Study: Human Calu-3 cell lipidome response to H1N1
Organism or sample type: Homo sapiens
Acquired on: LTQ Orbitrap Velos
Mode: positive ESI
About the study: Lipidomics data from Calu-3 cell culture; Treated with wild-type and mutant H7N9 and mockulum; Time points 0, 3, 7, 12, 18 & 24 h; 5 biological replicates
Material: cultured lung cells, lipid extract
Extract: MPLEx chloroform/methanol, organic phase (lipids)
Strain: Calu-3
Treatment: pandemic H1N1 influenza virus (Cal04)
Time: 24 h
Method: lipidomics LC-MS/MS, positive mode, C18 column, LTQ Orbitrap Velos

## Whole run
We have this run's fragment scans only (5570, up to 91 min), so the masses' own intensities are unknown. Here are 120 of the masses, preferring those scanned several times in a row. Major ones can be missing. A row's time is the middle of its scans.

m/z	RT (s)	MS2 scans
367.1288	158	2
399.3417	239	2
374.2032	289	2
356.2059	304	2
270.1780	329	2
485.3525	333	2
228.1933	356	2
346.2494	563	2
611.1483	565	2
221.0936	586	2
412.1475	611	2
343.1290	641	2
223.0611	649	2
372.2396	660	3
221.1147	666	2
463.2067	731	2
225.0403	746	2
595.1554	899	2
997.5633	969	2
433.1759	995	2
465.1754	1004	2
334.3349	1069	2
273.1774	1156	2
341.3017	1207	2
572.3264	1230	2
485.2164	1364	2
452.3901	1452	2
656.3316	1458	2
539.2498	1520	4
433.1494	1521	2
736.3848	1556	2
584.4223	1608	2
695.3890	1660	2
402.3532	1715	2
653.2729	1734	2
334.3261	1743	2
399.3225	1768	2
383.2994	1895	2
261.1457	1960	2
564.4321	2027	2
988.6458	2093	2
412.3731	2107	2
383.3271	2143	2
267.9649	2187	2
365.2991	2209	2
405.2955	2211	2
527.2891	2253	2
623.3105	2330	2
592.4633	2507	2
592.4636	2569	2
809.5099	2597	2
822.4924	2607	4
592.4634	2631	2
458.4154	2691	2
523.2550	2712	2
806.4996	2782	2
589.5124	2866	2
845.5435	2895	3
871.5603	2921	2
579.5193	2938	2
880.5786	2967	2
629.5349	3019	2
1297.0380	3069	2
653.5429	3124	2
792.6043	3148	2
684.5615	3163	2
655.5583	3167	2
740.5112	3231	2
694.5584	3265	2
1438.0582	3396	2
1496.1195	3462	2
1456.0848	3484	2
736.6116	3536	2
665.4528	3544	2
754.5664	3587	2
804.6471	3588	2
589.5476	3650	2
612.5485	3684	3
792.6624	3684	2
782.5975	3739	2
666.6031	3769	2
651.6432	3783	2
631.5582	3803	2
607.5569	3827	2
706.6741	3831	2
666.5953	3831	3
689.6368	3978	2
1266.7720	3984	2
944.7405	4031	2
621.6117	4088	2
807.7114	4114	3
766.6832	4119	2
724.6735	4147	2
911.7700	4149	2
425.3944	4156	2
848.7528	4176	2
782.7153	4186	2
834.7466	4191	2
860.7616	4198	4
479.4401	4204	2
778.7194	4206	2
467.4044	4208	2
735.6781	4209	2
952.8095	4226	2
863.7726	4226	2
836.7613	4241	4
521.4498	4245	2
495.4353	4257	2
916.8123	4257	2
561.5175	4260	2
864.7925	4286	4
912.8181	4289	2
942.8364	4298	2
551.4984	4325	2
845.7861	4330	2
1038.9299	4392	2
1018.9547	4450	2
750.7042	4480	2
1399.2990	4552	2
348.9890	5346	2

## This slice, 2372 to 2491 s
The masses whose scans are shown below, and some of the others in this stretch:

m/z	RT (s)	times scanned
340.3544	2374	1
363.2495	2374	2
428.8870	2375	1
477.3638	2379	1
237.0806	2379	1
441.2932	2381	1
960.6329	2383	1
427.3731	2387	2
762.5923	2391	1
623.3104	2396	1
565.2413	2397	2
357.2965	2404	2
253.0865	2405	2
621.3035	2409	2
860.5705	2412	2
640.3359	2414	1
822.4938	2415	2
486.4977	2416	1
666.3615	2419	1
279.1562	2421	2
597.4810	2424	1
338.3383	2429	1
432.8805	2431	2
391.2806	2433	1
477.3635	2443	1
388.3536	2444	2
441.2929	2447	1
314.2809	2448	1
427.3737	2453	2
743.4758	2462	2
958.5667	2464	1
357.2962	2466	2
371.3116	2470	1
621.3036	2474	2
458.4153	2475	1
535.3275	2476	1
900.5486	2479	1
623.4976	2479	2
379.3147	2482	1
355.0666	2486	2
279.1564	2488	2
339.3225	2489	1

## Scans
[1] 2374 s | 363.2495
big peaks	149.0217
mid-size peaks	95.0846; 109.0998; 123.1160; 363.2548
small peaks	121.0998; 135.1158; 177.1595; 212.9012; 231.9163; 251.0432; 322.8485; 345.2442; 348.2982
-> Formula candidates: C22H35O4+ 0.50. Top candidate: [M+H]+ of C22H34O4. If C22H35O4+: fragments: 149.0217 C8H5O3+, 135.1158 C10H15+, 123.1160 C9H15+, 121.0998 C9H13+, 109.0998 C8H13+, 95.0846 C7H11+.

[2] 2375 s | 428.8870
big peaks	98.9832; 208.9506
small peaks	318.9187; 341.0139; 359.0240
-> Ion formula C9H16Cl6O4P+; adduct and structure open.

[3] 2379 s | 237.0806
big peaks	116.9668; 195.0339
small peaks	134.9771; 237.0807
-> Reads as inorganic or metal-containing ion. (p = 0.93)

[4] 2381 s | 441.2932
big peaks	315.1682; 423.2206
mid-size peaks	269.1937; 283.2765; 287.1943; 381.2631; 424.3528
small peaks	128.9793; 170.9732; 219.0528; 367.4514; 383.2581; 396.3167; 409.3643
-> Ion formula C26H42NaO4+; adduct and structure open. This ion alone may not settle the call.

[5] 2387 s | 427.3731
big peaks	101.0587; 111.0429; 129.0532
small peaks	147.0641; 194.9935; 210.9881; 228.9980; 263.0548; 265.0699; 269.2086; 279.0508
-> Formula candidates: C26H51O4+ 0.27. Low-mass fragments fit 129.0532 C6H9O3+, 111.0429 C6H7O2+, 101.0587 C5H9O2+.

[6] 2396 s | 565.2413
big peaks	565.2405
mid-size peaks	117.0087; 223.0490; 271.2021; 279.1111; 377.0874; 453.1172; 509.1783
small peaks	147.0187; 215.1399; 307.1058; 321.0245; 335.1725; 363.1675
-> Tentative composition C29H43O7P2+. (p = 0.58).
Peak assignments:
147.0187 = C5H8O3P+
215.1399 = C15H19O+
223.0490 = C11H12O3P+
271.2021 = C19H27O+
279.1111 = C15H20O3P+
307.1058 = C16H20O4P+
321.0245 = C11H15O7P2+
335.1725 = C19H28O3P+
363.1675 = C20H28O4P+
377.0874 = C15H23O7P2+
453.1172 = C21H27O7P2+
509.1783 = C25H35O7P2+
565.2405 = C29H43O7P2+ (precursor)

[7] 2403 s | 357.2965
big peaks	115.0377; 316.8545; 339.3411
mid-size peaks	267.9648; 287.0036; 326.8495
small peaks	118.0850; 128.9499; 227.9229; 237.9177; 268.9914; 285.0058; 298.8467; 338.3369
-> Ion C21H41O4+, likely [M+H]+ of C21H40O4; structure open.

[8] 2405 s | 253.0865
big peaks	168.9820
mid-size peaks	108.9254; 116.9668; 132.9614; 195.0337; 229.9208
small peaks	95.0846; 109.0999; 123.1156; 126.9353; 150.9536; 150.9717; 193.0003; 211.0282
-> Low-mass fragments fit 123.1156 C9H15+, 109.0999 C8H13+, 95.0846 C7H11+.

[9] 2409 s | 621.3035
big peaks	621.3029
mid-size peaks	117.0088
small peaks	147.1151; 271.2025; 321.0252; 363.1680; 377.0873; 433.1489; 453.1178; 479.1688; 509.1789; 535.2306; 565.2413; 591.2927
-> Ion C33H51O7P2+, likely [M+H]+ of C33H50O7P2; structure open. This scan alone may not settle the call. (p = 0.75).
Peak assignments:
147.1151 = C11H15+
271.2025 = C19H27O+
321.0252 = C11H15O7P2+
363.1680 = C20H28O4P+
377.0873 = C15H23O7P2+
433.1489 = C19H31O7P2+
453.1178 = C21H27O7P2+
479.1688 = C24H33O6P2+
509.1789 = C25H35O7P2+
535.2306 = C28H41O6P2+
565.2413 = C29H43O7P2+
591.2927 = C32H49O6P2+
621.3029 = C33H51O7P2+ (precursor)
Chance of each structure for C33H50O7P2 [M+H]+:
CC(C)(C)c1ccc(OP2OCC3(CO2)COP(=O)(Oc2ccc(C(C)(C)C)cc2C(C)(C)C)OC3)c(C(C)(C)C)c1 (0.26)
CC(C)(C)c1ccc(OP2(=O)OCC3(CO2)COP(=O)(c2ccc(C(C)(C)C)cc2C(C)(C)C)OC3)c(C(C)(C)C)c1 (in silico) (0.03)
other (0.71)

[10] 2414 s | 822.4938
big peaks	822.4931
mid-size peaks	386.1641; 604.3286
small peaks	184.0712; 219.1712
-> Tentative composition C48H69N3NaO7+. (p = 0.66). Likely class: Benzene and substituted derivatives.
Peak assignments:
184.0712 = C10H11NNaO+
219.1712 = C15H23O+
386.1641 = C18H25N3NaO5+
604.3286 = C33H47N3NaO6+
822.4931 = C48H69N3NaO7+ (precursor)
Chance of each structure for C48H69N3O7 [M+Na]+:
CC(C)(C)c1cc(Cn2c(=O)n(Cc3cc(C(C)(C)C)c(O)c(C(C)(C)C)c3)c(=O)n(Cc3cc(C(C)(C)C)c(O)c(C(C)(C)CO)c3)c2=O)cc(C(C)(C)C)c1O (in silico) (0.06)
CC(C)(C)c1cc(Cn2c(=O)n(Cc3cc(C(C)(C)C)c(O)c(C(C)(C)C)c3)c(=O)n(Cc3cc(C(C)(C)C)c(O)c(C(C)(C)C)c3O)c2=O)cc(C(C)(C)C)c1O (in silico) (0.05)
CC(C)(C)c1cc(Cn2c(=O)n(Cc3cc(C(C)(C)C)c(O)c(C(C)(C)C)c3)c(=O)n(C(O)c3cc(C(C)(C)C)c(O)c(C(C)(C)C)c3)c2=O)cc(C(C)(C)C)c1O (in silico) (0.04)
other (0.85)

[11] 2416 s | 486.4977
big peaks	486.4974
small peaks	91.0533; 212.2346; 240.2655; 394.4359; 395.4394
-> Ion C34H64N+, likely [M]+ of C34H64N; structure open. (p = 0.89).
Peak assignments:
91.0533 = C7H7+
212.2346 = C14H30N+
240.2655 = C16H34N+
394.4359 = C27H56N+
486.4974 = C34H64N+ (precursor)
Chance of each structure for C34H64N [M]+:
benzyl-methyl-di(tridecyl)azanium, CCCCCCCCCCCCC[N+](C)(CCCCCCCCCCCCC)Cc1ccccc1 (0.20)
CCCCCCCCCCCCCC[N+](C)(CCCCCCCCCCCC)Cc1ccccc1 (in silico) (0.15)
other (0.65)

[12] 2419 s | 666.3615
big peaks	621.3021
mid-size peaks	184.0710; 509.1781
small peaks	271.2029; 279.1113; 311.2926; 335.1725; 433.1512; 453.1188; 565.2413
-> Formula candidates: C29H57NNaO14+ 0.13. Neutral losses: C2H7N to 621.3021.

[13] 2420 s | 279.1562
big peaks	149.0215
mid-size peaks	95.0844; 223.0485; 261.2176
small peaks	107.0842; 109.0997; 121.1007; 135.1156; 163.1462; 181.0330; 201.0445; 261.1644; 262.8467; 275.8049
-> Formula candidates: C16H23O4+ 0.40. Low-mass fragments fit 163.1462 C12H19+, 135.1156 C10H15+, 109.0997 C8H13+, 107.0842 C8H11+, 95.0844 C7H11+.

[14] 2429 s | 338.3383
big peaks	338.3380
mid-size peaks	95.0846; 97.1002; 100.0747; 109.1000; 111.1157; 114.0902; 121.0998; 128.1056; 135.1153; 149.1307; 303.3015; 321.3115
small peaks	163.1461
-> Ion C22H44NO+, likely [M+H]+ of C22H43NO; structure open. (p = 0.96). Likely class: Fatty Acyls.
Peak assignments:
95.0846 = C7H11+
97.1002 = C7H13+
100.0747 = C5H10NO+
109.1000 = C8H13+
111.1157 = C8H15+
114.0902 = C6H12NO+
121.0998 = C9H13+
128.1056 = C7H14NO+
135.1153 = C10H15+
149.1307 = C11H17+
163.1461 = C12H19+
303.3015 = C22H39+
321.3115 = C22H41O+
338.3380 = C22H44NO+ (precursor)

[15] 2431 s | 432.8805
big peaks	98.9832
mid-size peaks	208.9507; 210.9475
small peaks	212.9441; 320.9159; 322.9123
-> Reads as inorganic or metal-containing ion. (p = 0.80)

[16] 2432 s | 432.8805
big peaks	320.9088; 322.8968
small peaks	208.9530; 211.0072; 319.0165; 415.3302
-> Reads as inorganic or metal-containing ion. This scan alone may not settle the call. (p = 0.78)

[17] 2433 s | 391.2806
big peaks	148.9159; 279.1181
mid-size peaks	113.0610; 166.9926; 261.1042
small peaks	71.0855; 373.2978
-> Tentative composition C24H39O4+. Some main peaks are unassigned, so the spectrum may be mixed.

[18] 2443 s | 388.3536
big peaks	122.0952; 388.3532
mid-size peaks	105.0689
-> [M+H]+ of C26H45NO; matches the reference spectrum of CCCCCCCCCCCCCCCCCC(=O)NCCc1ccccc1. Chain, branch and double-bond positions are not determined.
Peak assignments:
105.0689 = C8H9+
122.0952 = C8H12N+
388.3532 = C26H46NO+ (precursor)

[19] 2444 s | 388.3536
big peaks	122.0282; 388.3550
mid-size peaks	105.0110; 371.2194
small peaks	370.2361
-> Ion formula C26H46NO+; adduct and structure open. This scan alone may not settle the call. Some main peaks are unassigned, so the spectrum may be mixed.

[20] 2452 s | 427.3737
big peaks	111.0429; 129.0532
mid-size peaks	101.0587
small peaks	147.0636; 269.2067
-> Ion C26H51O4+, likely [M+H]+ of C26H50O4; structure open. (p = 0.99). Likely class: Fatty Acyls.
Peak assignments:
101.0587 = C5H9O2+
111.0429 = C6H7O2+
129.0532 = C6H9O3+
147.0636 = C6H11O4+
Chance of each structure for C26H50O4 [M+H]+:
bis(8-methylnonyl) hexanedioate, CC(C)CCCCCCCOC(=O)CCCCC(=O)OCCCCCCCC(C)C (0.21)
didecyl hexanedioate, CCCCCCCCCCOC(=O)CCCCC(=O)OCCCCCCCCCC (0.08)
bis(5-methyl-2-propan-2-ylhexyl) hexanedioate, CC(C)CCC(COC(=O)CCCCC(=O)OCC(CCC(C)C)C(C)C)C(C)C (0.03)
other (0.68)

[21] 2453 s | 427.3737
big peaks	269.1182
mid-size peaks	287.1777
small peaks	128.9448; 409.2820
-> Ion formula C26H51O4+; adduct and structure open. This scan alone may not settle the call. Some main peaks are unassigned, so the spectrum may be mixed.

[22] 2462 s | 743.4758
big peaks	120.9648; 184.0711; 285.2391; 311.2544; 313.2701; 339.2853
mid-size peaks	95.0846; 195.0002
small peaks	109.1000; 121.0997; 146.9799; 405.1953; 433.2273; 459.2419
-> Low-mass fragments fit 121.0997 C9H13+, 109.1000 C8H13+, 95.0846 C7H11+.

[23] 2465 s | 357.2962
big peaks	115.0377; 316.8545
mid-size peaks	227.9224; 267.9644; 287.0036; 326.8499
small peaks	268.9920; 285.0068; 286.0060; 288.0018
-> Tentative composition C21H41O4+. Some main peaks are unassigned, so the spectrum may be mixed.

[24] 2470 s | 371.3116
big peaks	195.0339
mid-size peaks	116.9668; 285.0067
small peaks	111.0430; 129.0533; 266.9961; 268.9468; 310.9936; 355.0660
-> Tentative composition C22H43O4+. Some main peaks are unassigned, so the spectrum may be mixed.

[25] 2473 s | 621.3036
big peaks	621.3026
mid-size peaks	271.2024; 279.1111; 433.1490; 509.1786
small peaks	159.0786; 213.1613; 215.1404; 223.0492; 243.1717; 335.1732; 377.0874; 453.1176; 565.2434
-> Ion C33H51O7P2+, likely [M+H]+ of C33H50O7P2; structure open. (p = 0.96). Likely class: Benzene and substituted derivatives.
Peak assignments:
159.0786 = C11H11O+
213.1613 = C16H21+
215.1404 = C15H19O+
223.0492 = C11H12O3P+
243.1717 = C17H23O+
271.2024 = C19H27O+
279.1111 = C15H20O3P+
335.1732 = C19H28O3P+
377.0874 = C15H23O7P2+
433.1490 = C19H31O7P2+
453.1176 = C21H27O7P2+
509.1786 = C25H35O7P2+
621.3026 = C33H51O7P2+ (precursor)

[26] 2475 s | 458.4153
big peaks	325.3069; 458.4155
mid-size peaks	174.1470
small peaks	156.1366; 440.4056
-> Ion formula C27H56NO4+; adduct and structure open. (p = 0.99). Likely class: Fatty Acyls.
Peak assignments:
156.1366 = C9H18NO+
174.1470 = C9H20NO2+
325.3069 = C21H41O2+
440.4056 = C27H54NO3+
458.4155 = C27H56NO4+ (precursor)

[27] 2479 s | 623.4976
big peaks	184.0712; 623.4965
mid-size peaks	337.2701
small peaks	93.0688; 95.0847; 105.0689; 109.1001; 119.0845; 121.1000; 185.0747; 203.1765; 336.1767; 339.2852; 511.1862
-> Formula candidates: C41H67O4+ 0.75. Top candidate: [M+H]+ of C41H66O4. If C41H67O4+: assigned product ions: 339.2852 C21H39O3+, 337.2701 C21H37O3+, 203.1765 C15H23+, 121.1000 C9H13+, 119.0845 C9H11+, 109.1001 C8H13+, 105.0689 C8H9+, 95.0847 C7H11+, 93.0688 C7H9+.

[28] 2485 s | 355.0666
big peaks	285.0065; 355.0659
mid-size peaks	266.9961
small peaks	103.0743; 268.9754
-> Reads as siloxane background ion. (p = 0.95)

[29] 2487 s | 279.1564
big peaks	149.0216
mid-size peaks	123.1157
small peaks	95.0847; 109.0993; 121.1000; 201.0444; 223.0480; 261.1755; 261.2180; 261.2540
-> Ion C16H23O4+, likely [M+H]+ of C16H22O4; structure open. (p = 0.97). Likely class: Benzene and substituted derivatives.
Peak assignments:
95.0847 = C7H11+
109.0993 = C8H13+
121.1000 = C9H13+
123.1157 = C9H15+
149.0216 = C8H5O3+

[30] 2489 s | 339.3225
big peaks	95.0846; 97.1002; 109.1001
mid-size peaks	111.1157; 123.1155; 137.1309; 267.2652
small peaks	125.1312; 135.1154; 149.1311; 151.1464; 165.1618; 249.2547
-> Ion C22H43O2+, likely [M+H]+ of C22H42O2; structure open. (p = 0.70).
Peak assignments:
95.0846 = C7H11+
97.1002 = C7H13+
109.1001 = C8H13+
111.1157 = C8H15+
123.1155 = C9H15+
125.1312 = C9H17+
135.1154 = C10H15+
137.1309 = C10H17+
149.1311 = C11H17+
151.1464 = C11H19+
165.1618 = C12H21+
249.2547 = C18H33+
267.2652 = C18H35O+

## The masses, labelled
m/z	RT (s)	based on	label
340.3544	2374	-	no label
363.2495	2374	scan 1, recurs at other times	no label (perhaps background, or a peak's tail)
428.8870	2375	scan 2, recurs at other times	probably C9H16Cl6O4P+ (perhaps background, or a peak's tail)
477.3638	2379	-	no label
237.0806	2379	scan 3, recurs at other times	probably an inorganic or metal-containing ion (perhaps background, or a peak's tail)
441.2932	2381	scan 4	probably C26H42NaO4+
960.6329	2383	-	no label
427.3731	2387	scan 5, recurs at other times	no label (perhaps background, or a peak's tail)
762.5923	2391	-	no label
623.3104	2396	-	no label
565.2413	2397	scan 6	tentatively C29H43O7P2+
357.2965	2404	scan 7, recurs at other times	probably C21H40O4 [M+H]+ (perhaps background, or a peak's tail)
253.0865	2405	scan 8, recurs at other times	no label (perhaps background, or a peak's tail)
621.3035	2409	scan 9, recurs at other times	probably C33H50O7P2 [M+H]+ (perhaps background, or a peak's tail)
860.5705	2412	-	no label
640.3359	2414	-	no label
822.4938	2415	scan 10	tentatively C48H69N3NaO7+
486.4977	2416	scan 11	probably C34H64N [M]+
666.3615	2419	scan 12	no label
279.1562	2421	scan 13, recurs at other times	no label (perhaps background, or a peak's tail)
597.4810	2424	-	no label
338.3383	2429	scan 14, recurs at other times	probably C22H43NO [M+H]+ (perhaps background, or a peak's tail)
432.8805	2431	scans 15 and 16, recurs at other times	probably an inorganic or metal-containing ion (perhaps background, or a peak's tail)
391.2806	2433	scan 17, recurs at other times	tentatively C24H39O4+ (the spectrum may be mixed) (perhaps background, or a peak's tail)
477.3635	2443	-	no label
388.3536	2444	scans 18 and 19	putatively CCCCCCCCCCCCCCCCCC(=O)NCCc1ccccc1 or an isomer, C26H45NO [M+H]+
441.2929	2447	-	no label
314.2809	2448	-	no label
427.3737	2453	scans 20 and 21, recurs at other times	probably C26H50O4 [M+H]+ (perhaps background, or a peak's tail)
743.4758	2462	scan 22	no label
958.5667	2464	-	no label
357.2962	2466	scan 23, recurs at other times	tentatively C21H41O4+ (the spectrum may be mixed) (perhaps background, or a peak's tail)
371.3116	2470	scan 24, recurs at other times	tentatively C22H43O4+ (the spectrum may be mixed) (perhaps background, or a peak's tail)
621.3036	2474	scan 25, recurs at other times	probably C33H50O7P2 [M+H]+ (perhaps background, or a peak's tail)
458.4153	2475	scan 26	C27H56NO4+
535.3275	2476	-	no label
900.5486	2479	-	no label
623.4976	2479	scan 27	no label
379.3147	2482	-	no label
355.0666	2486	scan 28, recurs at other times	probably a siloxane background ion (perhaps background, or a peak's tail)
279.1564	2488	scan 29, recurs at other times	probably C16H22O4 [M+H]+ (perhaps background, or a peak's tail)
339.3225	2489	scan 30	probably C22H42O2 [M+H]+